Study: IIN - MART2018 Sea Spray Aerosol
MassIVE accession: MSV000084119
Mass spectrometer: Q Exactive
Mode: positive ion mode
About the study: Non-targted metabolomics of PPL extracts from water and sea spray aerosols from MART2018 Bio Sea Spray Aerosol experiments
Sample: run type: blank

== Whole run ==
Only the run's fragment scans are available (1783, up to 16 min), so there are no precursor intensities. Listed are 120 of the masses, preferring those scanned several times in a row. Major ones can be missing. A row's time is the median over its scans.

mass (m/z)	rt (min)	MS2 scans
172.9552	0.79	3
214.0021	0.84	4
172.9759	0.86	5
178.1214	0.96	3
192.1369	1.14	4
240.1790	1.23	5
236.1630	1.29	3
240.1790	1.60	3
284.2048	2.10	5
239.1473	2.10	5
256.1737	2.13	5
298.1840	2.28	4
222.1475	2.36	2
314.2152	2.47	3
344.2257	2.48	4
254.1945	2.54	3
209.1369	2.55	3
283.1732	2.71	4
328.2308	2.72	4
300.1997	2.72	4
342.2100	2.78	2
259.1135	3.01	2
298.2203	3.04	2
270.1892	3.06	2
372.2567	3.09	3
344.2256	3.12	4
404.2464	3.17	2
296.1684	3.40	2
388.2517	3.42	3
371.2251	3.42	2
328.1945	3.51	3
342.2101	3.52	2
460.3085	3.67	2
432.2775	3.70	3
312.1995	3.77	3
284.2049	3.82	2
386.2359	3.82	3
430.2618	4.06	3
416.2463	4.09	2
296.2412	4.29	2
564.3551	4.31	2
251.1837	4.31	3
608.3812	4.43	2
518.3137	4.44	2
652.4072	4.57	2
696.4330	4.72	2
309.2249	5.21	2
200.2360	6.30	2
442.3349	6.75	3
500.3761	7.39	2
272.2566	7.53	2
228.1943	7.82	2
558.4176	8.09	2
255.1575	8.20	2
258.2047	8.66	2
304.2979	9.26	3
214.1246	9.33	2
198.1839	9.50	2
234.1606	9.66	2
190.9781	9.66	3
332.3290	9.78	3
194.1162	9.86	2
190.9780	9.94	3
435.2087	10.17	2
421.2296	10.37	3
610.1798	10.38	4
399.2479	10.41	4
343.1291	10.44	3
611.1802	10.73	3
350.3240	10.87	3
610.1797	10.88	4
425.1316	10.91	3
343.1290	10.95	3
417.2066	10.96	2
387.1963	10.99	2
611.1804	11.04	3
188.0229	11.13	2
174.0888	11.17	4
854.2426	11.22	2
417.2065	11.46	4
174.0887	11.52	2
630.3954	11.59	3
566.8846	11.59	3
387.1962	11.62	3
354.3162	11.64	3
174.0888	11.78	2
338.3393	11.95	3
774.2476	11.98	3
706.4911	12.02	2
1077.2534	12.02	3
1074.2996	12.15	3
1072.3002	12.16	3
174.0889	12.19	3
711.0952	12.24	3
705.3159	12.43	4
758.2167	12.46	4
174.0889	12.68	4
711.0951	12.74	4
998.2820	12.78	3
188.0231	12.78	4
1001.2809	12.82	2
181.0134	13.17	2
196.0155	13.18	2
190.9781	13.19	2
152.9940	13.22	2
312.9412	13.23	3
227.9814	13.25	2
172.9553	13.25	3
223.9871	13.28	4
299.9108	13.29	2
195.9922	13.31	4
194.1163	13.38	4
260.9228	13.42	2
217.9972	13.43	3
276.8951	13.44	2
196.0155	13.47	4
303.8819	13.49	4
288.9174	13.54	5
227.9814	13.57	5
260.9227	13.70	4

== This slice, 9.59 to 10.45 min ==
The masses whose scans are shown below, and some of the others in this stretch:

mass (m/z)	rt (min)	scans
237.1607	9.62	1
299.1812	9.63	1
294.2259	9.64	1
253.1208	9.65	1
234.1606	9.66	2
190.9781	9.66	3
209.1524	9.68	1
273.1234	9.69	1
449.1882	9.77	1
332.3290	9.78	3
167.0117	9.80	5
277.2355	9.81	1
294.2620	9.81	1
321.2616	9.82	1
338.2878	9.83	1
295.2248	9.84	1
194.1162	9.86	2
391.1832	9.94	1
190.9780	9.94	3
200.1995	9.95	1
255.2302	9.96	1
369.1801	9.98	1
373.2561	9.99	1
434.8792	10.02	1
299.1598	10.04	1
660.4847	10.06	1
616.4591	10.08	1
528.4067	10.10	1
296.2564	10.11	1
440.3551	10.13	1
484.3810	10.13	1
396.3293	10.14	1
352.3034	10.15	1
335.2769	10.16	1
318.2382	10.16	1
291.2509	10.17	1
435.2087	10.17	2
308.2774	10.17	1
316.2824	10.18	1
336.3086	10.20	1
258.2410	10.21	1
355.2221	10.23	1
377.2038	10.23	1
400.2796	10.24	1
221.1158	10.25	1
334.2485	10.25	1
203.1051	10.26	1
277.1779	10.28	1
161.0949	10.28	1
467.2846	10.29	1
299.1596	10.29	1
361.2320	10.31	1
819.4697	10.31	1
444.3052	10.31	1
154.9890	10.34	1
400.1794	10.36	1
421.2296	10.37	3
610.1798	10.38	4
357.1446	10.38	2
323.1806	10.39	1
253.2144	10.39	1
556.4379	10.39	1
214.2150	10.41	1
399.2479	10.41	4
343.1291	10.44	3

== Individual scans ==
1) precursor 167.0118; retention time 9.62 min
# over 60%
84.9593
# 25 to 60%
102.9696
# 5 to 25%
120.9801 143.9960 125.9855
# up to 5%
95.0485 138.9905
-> Reads as inorganic or metal-containing ion. Confidence 0.80.

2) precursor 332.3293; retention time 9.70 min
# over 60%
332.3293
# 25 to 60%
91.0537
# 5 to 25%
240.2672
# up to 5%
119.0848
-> The ion is C23H42N+. Confidence 1.00.
Fragment ions: m/z 332.3293 precursor; m/z 240.2672 C16H34N+ loss of C7H8; m/z 119.0848 C9H11+; m/z 91.0537 C7H7+

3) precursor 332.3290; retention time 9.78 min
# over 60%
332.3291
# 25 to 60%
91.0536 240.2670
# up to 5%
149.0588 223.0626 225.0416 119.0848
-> The ion is C23H42N+. Confidence 1.00. Likely class: Benzene and substituted derivatives.
Fragment ions: m/z 332.3291 precursor; m/z 240.2670 C16H34N+ loss of C7H8; m/z 91.0536 C7H7+

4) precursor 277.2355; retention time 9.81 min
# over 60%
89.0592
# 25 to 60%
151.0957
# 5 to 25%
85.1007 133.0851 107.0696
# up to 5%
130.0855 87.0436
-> The ion is C15H33O4+. Confidence 1.00.
Fragment ions: m/z 151.0957 C6H15O4+; m/z 107.0696 C4H11O3+; m/z 85.1007 C6H13+

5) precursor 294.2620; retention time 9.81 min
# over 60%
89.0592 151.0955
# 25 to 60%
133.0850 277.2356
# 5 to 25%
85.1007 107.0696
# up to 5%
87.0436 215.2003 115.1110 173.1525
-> Likely formula C15H32O4 ([M+NH4]+, ion C15H36NO4+). Confidence 0.99.
Fragment ions: m/z 277.2356 C15H33O4+ loss of NH3; m/z 151.0955 C6H15O4+; m/z 107.0696 C4H11O3+; m/z 87.0436 C4H7O2+; m/z 85.1007 C6H13+
Possible structures for C15H32O4 [M+NH4]+ (probability): 2-[2-(2-nonoxyethoxy)ethoxy]ethanol, CCCCCCCCCOCCOCCOCCO 0.45; 2-[2-[2-(7-methyloctoxy)ethoxy]ethoxy]ethanol, CC(C)CCCCCCOCCOCCOCCO 0.04; something else 0.51

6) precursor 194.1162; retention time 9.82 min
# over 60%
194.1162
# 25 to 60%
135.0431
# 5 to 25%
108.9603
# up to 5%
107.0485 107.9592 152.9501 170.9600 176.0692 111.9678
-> The ion is C11H16NO2+. Confidence 0.96.
Fragment ions: m/z 194.1162 precursor; m/z 135.0431 C8H7O2+ loss of C3H9N; m/z 107.0485 C7H7O+ loss of C4H9NO
Possible structures for C11H16NO2 [M]+ (probability): (4-carboxyphenyl)methyl-trimethylazanium, C[N+](C)(C)Cc1ccc(C(=O)O)cc1 0.30; something else 0.70

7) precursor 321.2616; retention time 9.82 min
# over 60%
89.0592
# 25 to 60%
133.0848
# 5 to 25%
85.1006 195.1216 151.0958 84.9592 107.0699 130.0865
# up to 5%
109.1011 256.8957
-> Likely formula C17H36O5 ([M+H]+, ion C17H37O5+). Confidence 0.98.
Fragment ions: m/z 195.1216 C8H19O5+; m/z 151.0958 C6H15O4+; m/z 109.1011 C8H13+; m/z 107.0699 C4H11O3+; m/z 85.1006 C6H13+
Possible structures for C17H36O5 [M+H]+ (probability): 2-[2-[2-(2-nonoxyethoxy)ethoxy]ethoxy]ethanol, CCCCCCCCCOCCOCCOCCOCCO 0.49; 2-[2-[2-[2-(7-methyloctoxy)ethoxy]ethoxy]ethoxy]ethanol, CC(C)CCCCCCOCCOCCOCCOCCO 0.04; 2-[2-[2-[2-(2-methyloctoxy)ethoxy]ethoxy]ethoxy]ethanol, CCCCCCC(C)COCCOCCOCCOCCO 0.04; 2-[2-[2-[2-(3-methyloctoxy)ethoxy]ethoxy]ethoxy]ethanol, CCCCCC(C)CCOCCOCCOCCOCCO 0.04; 2-[2-[2-[2-(6-methyloctoxy)ethoxy]ethoxy]ethoxy]ethanol, CCC(C)CCCCCOCCOCCOCCOCCO 0.03; something else 0.36

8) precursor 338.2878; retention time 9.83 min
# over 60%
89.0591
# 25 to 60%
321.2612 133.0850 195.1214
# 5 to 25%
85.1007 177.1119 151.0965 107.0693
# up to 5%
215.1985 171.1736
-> Comes out with scan 7, and together they fit one molecule, C17H36O5, as [M+H]+ there and [M+NH4]+ here. The ion is then C17H40NO5+.
Fragment ions: m/z 321.2612 C17H37O5+ loss of NH3; m/z 195.1214 C8H19O5+; m/z 171.1736 C11H23O+; m/z 151.0965 C6H15O4+; m/z 107.0693 C4H11O3+; m/z 85.1007 C6H13+
Possible structures for C17H36O5 [M+NH4]+ (probability): 2-[2-[2-(2-nonoxyethoxy)ethoxy]ethoxy]ethanol, CCCCCCCCCOCCOCCOCCOCCO 0.34; 2-[2-[2-[2-(7-methyloctoxy)ethoxy]ethoxy]ethoxy]ethanol, CC(C)CCCCCCOCCOCCOCCOCCO 0.06; something else 0.60

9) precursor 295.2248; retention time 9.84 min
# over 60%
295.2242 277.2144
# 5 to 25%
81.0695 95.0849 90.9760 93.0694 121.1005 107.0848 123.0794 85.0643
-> The ion is C18H31O3+. Confidence 1.00.
Fragment ions: m/z 295.2242 precursor; m/z 277.2144 C18H29O2+ loss of H2O; m/z 123.0794 C8H11O+; m/z 121.1005 C9H13+; m/z 107.0848 C8H11+; m/z 95.0849 C7H11+; m/z 93.0694 C7H9+; m/z 85.0643 C5H9O+; m/z 81.0695 C6H9+

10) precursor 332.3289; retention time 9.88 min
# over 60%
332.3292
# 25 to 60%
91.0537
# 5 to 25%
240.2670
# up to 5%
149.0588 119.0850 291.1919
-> The ion is C23H42N+. Confidence 1.00.
Fragment ions: m/z 332.3292 precursor; m/z 240.2670 C16H34N+ loss of C7H8; m/z 91.0537 C7H7+

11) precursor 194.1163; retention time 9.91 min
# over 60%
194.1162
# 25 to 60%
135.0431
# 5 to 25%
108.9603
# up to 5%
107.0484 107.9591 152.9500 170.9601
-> The ion is C11H16NO2+. Confidence 0.96.
Fragment ions: m/z 194.1162 precursor; m/z 135.0431 C8H7O2+ loss of C3H9N; m/z 107.0484 C7H7O+ loss of C4H9NO
Possible structures for C11H16NO2 [M]+ (probability): (4-carboxyphenyl)methyl-trimethylazanium, C[N+](C)(C)Cc1ccc(C(=O)O)cc1 0.30; something else 0.70

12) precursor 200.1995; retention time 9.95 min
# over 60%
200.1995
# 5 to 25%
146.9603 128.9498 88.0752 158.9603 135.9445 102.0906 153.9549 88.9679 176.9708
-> Likely formula C12H25NO ([M+H]+, ion C12H26NO+).

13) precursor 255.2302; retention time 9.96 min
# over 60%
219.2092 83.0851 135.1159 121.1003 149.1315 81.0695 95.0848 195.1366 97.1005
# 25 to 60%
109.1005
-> The ion is C16H31O2+. Confidence 1.00.
Fragment ions: m/z 219.2092 C16H27+ loss of 2 H2O; m/z 135.1159 C10H15+; m/z 121.1003 C9H13+; m/z 109.1005 C8H13+; m/z 97.1005 C7H13+; m/z 95.0848 C7H11+; m/z 83.0851 C6H11+; m/z 81.0695 C6H9+

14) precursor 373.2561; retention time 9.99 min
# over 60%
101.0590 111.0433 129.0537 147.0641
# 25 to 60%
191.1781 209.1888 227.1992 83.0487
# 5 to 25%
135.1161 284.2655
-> Likely formula C20H36O6 ([M+H]+, ion C20H37O6+). Confidence 0.97.
Fragment ions: m/z 227.1992 C14H27O2+; m/z 209.1888 C14H25O+; m/z 191.1781 C14H23+; m/z 147.0641 C6H11O4+; m/z 135.1161 C10H15+; m/z 129.0537 C6H9O3+; m/z 111.0433 C6H7O2+; m/z 101.0590 C5H9O2+; m/z 83.0487 C5H7O+

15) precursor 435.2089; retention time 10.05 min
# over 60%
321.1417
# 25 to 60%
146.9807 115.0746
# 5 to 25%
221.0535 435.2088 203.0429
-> Likely formula C18H37O8P ([M+Na]+, ion C18H37NaO8P+). Confidence 0.98. Likely class: Organic phosphoric acids and derivatives.
Fragment ions: m/z 435.2088 precursor; m/z 321.1417 C12H27NaO6P+; m/z 221.0535 C6H15NaO5P+; m/z 203.0429 C6H13NaO4P+; m/z 146.9807 C2H5NaO4P+; m/z 115.0746 C6H11O2+
Possible structures for C18H37O8P [M+Na]+ (probability): bis(2-butoxyethyl) 2-(4-oxobutoxy)ethyl phosphate, CCCCOCCOP(=O)(OCCOCCCC)OCCOCCCC=O 0.11; CCCCOCCOP(=O)(OCCOCCCC)OCCOC(=O)CCC (in silico) 0.08; CCCCOCCOP(=O)(OCCOCCCC)OCCOC(=O)C(C)C (in silico) 0.03; something else 0.78

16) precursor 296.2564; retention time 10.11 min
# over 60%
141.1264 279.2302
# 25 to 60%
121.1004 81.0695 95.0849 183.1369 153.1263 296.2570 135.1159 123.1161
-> The ion is C18H34NO2+. Confidence 1.00.
Fragment ions: m/z 296.2570 precursor; m/z 279.2302 C18H31O2+ loss of NH3; m/z 183.1369 C11H19O2+; m/z 153.1263 C10H17O+; m/z 141.1264 C9H17O+; m/z 135.1159 C10H15+; m/z 123.1161 C9H15+; m/z 121.1004 C9H13+; m/z 95.0849 C7H11+; m/z 81.0695 C6H9+

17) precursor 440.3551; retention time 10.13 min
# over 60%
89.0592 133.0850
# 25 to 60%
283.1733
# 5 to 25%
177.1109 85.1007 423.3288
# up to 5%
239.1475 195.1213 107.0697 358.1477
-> Likely formula C22H46O7 ([M+NH4]+, ion C22H50NO7+). Confidence 0.98. Likely class: Organooxygen compounds.
Fragment ions: m/z 423.3288 C22H47O7+ loss of NH3; m/z 283.1733 C12H27O7+; m/z 239.1475 C10H23O6+; m/z 195.1213 C8H19O5+; m/z 177.1109 C8H17O4+; m/z 133.0850 C6H13O3+; m/z 89.0592 C4H9O2+; m/z 85.1007 C6H13+
Possible structures for C22H46O7 [M+NH4]+ (probability): CCCCCCCCCCOCCOCCOCCOCCOCCOCCO 0.45; CC(C)CCCCCCCOCCOCCOCCOCCOCCOCCO 0.06; something else 0.49

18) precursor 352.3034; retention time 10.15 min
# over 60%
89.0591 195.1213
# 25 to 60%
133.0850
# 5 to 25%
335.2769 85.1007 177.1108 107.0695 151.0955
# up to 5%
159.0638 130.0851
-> Likely formula C18H38O5 ([M+NH4]+, ion C18H42NO5+). Confidence 0.99.
Fragment ions: m/z 335.2769 C18H39O5+ loss of NH3; m/z 195.1213 C8H19O5+; m/z 151.0955 C6H15O4+; m/z 107.0695 C4H11O3+; m/z 85.1007 C6H13+
Possible structures for C18H38O5 [M+NH4]+ (probability): 2-[2-[2-(2-decoxyethoxy)ethoxy]ethoxy]ethanol, CCCCCCCCCCOCCOCCOCCOCCO 0.37; 2-[2-[2-[2-(8-methylnonoxy)ethoxy]ethoxy]ethoxy]ethanol, CC(C)CCCCCCCOCCOCCOCCOCCO 0.05; something else 0.58

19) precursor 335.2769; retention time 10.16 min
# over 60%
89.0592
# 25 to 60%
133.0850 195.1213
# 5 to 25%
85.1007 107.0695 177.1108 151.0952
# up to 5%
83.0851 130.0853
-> Appears at about the same time as scan 18, and together they fit one molecule, C18H38O5, as [M+NH4]+ there and [M+H]+ here. So this ion is probably C18H39O5+.
Fragment ions: m/z 195.1213 C8H19O5+; m/z 151.0952 C6H15O4+; m/z 107.0695 C4H11O3+; m/z 83.0851 C6H11+

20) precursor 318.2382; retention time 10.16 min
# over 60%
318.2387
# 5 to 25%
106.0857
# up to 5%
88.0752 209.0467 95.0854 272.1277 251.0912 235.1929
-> The ion is C18H33NNaO2+. This ion alone may not settle the call. Confidence 0.98.
Fragment ions: m/z 318.2387 precursor; m/z 106.0857 C4H12NO2+; m/z 95.0854 C7H11+; m/z 88.0752 C4H10NO+

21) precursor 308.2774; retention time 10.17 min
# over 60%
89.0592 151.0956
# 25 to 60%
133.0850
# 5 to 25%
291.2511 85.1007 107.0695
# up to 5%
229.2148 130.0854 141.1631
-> [M+NH4]+ of C16H34O4; a weak lead is 2-[2-(2-decoxyethoxy)ethoxy]ethanol, CCCCCCCCCCOCCOCCOCCO or something close to it. Confidence 0.56.
Fragment ions: m/z 291.2511 C16H35O4+ loss of NH3; m/z 151.0956 C6H15O4+; m/z 107.0695 C4H11O3+; m/z 85.1007 C6H13+

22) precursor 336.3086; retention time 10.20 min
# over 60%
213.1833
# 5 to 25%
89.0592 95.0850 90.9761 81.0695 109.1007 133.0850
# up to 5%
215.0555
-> Ion formula probably C18H42NO4+. This spectrum alone may not be enough to confirm it. Some main peaks are unassigned, so the spectrum may be mixed.

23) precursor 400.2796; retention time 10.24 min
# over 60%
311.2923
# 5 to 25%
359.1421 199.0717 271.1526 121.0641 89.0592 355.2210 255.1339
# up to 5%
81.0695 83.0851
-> No confident match or formula.

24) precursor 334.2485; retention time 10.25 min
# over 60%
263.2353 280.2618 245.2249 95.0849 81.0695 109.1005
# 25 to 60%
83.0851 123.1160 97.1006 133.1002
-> No confident match or formula.

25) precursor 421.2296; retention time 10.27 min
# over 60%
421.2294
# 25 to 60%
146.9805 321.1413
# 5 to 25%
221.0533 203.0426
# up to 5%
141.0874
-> The ion is C18H39NaO7P+. Confidence 1.00.
Fragment ions: m/z 421.2294 precursor; m/z 321.1413 C12H27NaO6P+; m/z 221.0533 C6H15NaO5P+; m/z 203.0426 C6H13NaO4P+; m/z 146.9805 C2H5NaO4P+; m/z 141.0874 C6H14NaO2+

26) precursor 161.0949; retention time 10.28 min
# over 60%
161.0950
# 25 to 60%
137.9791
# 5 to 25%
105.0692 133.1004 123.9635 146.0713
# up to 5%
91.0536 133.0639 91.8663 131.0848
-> The ion is C11H13O+. Possibly formed in the source. Confidence 0.98.
Fragment ions: m/z 161.0950 precursor; m/z 146.0713 C10H10O+•; m/z 133.1004 C10H13+ loss of CO; m/z 133.0639 C9H9O+ loss of C2H4; m/z 131.0848 C10H11+ loss of CH2O; m/z 105.0692 C8H9+ loss of C3H4O; m/z 91.0536 C7H7+ loss of C4H6O

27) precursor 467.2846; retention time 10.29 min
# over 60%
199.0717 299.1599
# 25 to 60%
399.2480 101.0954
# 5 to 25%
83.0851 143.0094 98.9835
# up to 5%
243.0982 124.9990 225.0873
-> Ranked ion formulas (unconfirmed): C26H40N2NaO4+ 0.15.

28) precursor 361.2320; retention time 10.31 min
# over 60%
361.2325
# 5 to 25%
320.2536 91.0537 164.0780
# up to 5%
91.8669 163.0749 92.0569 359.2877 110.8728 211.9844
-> Ion formula probably C20H34NaO4+. This ion alone may not settle the call.

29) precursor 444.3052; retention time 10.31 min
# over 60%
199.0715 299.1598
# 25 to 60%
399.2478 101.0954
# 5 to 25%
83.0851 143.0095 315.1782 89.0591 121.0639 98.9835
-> Likely formula C20H43O7P ([M+NH4]+, ion C20H47NO7P+). Confidence 0.84.
Fragment ions: m/z 399.2478 C18H40O7P+ loss of C2H7N; m/z 299.1598 C12H28O6P+; m/z 199.0715 C6H16O5P+; m/z 143.0095 C2H8O5P+; m/z 121.0639 C8H9O+; m/z 101.0954 C6H13O+; m/z 98.9835 H4O4P+; m/z 89.0591 C4H9O2+; m/z 83.0851 C6H11+
Possible structures for C20H43O7P [M+NH4]+ (probability): CCCCCCOCCOP(=O)(OCCOCCCC)OCCOCCCC (in silico) 0.10; something else 0.90

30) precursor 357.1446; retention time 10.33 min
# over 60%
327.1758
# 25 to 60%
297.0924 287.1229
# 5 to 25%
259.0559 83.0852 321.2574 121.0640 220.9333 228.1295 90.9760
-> No confident match or formula.

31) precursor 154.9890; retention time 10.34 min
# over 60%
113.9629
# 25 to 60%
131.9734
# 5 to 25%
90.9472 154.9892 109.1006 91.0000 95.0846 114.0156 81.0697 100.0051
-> Likely iron adduct ion: FeC4H7N2O+. Confidence 0.92.

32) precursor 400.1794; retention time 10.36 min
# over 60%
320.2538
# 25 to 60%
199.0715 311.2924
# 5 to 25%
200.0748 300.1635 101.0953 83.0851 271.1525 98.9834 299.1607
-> Not annotated.

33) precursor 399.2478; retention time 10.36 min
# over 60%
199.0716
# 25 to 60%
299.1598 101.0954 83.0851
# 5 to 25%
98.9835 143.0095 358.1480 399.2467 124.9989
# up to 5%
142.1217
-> Level 2: Tri(butoxyethyl)phosphate | C18H39O7P | [M+H]+ | CCCCOCCOP(=O)(OCCOCCCC)OCCOCCCC.
Fragment ions: m/z 399.2467 precursor; m/z 299.1598 C12H28O6P+ (piece *OP(=O)(OCCOCCCC)OCCOCCCC); m/z 199.0716 C6H16O5P+; m/z 143.0095 C2H8O5P+; m/z 124.9989 C2H6O4P+; m/z 101.0954 C6H13O+ (piece *CCOCCCC); m/z 98.9835 H4O4P+; m/z 83.0851 C6H11+

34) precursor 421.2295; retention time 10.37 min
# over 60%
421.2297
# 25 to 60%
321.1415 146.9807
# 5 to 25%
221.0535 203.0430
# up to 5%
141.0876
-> Comes out with scan 33, and together they fit one molecule, C18H39O7P, as [M+H]+ there and [M+Na]+ here. The ion is then C18H39NaO7P+.
Fragment ions: m/z 421.2297 precursor; m/z 321.1415 C12H27NaO6P+; m/z 221.0535 C6H15NaO5P+; m/z 203.0430 C6H13NaO4P+; m/z 146.9807 C2H5NaO4P+; m/z 141.0876 C6H14NaO2+

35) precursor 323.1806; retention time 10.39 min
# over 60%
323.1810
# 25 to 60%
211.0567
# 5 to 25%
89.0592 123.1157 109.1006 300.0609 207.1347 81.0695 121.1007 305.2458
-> Ranked ion formulas (unconfirmed): C16H28NaO5+ 0.09.

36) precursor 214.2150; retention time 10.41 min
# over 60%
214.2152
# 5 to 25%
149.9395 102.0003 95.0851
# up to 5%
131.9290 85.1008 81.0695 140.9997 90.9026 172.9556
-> Ion formula probably C13H28NO+.

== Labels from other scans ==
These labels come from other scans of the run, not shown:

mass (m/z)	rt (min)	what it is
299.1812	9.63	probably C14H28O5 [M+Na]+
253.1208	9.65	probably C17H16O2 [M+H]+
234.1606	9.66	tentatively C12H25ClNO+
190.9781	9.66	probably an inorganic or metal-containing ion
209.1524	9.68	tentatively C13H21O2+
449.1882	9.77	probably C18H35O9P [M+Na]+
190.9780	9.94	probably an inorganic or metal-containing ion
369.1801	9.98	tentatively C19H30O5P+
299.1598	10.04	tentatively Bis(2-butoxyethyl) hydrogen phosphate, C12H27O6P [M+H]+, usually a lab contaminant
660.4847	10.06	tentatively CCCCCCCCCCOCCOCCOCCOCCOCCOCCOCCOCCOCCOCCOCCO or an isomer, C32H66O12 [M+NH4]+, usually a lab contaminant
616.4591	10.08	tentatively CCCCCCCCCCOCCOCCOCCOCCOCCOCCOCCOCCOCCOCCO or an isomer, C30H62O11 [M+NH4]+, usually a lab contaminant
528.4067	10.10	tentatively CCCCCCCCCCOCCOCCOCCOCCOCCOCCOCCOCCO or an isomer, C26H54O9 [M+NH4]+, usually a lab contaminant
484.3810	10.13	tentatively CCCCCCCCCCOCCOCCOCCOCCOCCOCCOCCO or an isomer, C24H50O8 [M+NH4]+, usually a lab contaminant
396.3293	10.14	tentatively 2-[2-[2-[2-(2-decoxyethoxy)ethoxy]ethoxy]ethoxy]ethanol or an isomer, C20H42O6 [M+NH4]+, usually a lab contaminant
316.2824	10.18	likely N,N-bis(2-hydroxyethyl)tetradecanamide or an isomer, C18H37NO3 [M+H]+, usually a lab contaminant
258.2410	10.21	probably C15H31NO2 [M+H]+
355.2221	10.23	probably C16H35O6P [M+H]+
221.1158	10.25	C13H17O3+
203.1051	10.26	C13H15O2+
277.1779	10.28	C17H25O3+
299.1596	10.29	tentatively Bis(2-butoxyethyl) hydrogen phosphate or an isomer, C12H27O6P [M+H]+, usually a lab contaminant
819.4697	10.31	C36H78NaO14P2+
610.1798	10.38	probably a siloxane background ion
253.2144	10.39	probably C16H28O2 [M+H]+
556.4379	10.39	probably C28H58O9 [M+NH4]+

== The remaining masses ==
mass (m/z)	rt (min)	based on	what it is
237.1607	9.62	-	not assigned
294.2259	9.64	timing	probably [M+NH4]+ of the molecule that gives 299.1812 (C14H28O5)
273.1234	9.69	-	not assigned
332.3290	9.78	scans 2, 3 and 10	C23H42N+
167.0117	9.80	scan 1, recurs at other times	probably an inorganic or metal-containing ion (perhaps background, or a peak's tail)
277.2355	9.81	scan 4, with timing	probably [M+H]+ of the molecule that gives 294.2620 (C15H32O4)
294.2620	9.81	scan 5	probably C15H32O4 [M+NH4]+
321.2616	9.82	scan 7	probably C17H36O5 [M+H]+
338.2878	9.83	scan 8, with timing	probably [M+NH4]+ of the molecule that gives 321.2616 (C17H36O5)
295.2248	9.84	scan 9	C18H31O3+
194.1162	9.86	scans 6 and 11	C11H16NO2+
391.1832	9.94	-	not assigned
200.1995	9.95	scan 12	probably C12H25NO [M+H]+
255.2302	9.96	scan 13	C16H31O2+
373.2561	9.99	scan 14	probably C20H36O6 [M+H]+
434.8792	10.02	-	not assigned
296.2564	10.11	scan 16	C18H34NO2+
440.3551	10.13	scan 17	probably C22H46O7 [M+NH4]+, in a PEG-type series, so probably a contaminant
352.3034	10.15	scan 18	probably C18H38O5 [M+NH4]+, in a PEG-type series, so probably a contaminant
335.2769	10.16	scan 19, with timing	probably [M+H]+ of the molecule that gives 352.3034 (C18H38O5), in a PEG-type series, so probably a contaminant
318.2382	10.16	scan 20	probably C18H33NNaO2+
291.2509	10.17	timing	probably [M+H]+ of the molecule that gives 308.2774 (tentatively 2-[2-(2-decoxyethoxy)ethoxy]ethanol or an isomer), usually a lab contaminant
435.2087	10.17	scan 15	probably C18H37O8P [M+Na]+
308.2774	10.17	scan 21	tentatively 2-[2-(2-decoxyethoxy)ethoxy]ethanol or an isomer, C16H34O4 [M+NH4]+, usually a lab contaminant
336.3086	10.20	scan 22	tentatively C18H42NO4+ (the spectrum may be mixed)
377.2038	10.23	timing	probably [M+Na]+ of the molecule that gives 355.2221 (C16H35O6P)
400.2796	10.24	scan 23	not assigned
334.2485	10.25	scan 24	not assigned
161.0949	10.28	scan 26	probably C11H13O+
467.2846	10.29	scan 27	not assigned
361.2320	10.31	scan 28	tentatively C20H34NaO4+
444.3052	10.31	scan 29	probably C20H43O7P [M+NH4]+
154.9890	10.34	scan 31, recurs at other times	probably an iron adduct ion (perhaps background, or a peak's tail)
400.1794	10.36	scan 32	not assigned
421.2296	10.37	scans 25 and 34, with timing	probably [M+Na]+ of the molecule that gives 399.2479 (putatively Tri(butoxyethyl)phosphate), usually a lab contaminant
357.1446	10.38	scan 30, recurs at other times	not assigned (perhaps background, or a peak's tail)
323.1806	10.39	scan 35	not assigned
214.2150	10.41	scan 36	tentatively C13H28NO+
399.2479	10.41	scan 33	putatively Tri(butoxyethyl)phosphate, C18H39O7P [M+H]+, usually a lab contaminant
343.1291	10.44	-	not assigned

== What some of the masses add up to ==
- At 9.63 min, 2 masses probably come from one molecule, C14H28O5: 299.1812 [M+Na]+ and 294.2259 [M+NH4]+.
- At 9.81 min, 2 masses probably come from one molecule, C15H32O4: 294.2620 [M+NH4]+ and 277.2355 [M+H]+.
- At 9.82 min, 2 masses probably come from one molecule, C17H36O5: 321.2616 [M+H]+ and 338.2878 [M+NH4]+.
- At 10.15 min, 2 masses probably come from one molecule, C18H38O5, in a PEG-type series, so probably a contaminant: 352.3034 [M+NH4]+ and 335.2769 [M+H]+.
- At 10.17 min, 2 masses probably come from one molecule, tentatively 2-[2-(2-decoxyethoxy)ethoxy]ethanol or an isomer (C16H34O4), usually a lab contaminant: 308.2774 [M+NH4]+ and 291.2509 [M+H]+.
- At 10.23 min, 2 masses probably come from one molecule, C16H35O6P: 355.2221 [M+H]+ and 377.2038 [M+Na]+.
- At 10.41 min, 2 masses probably come from one molecule, putatively Tri(butoxyethyl)phosphate (C18H39O7P), usually a lab contaminant: 399.2479 [M+H]+ and 421.2296 [M+Na]+.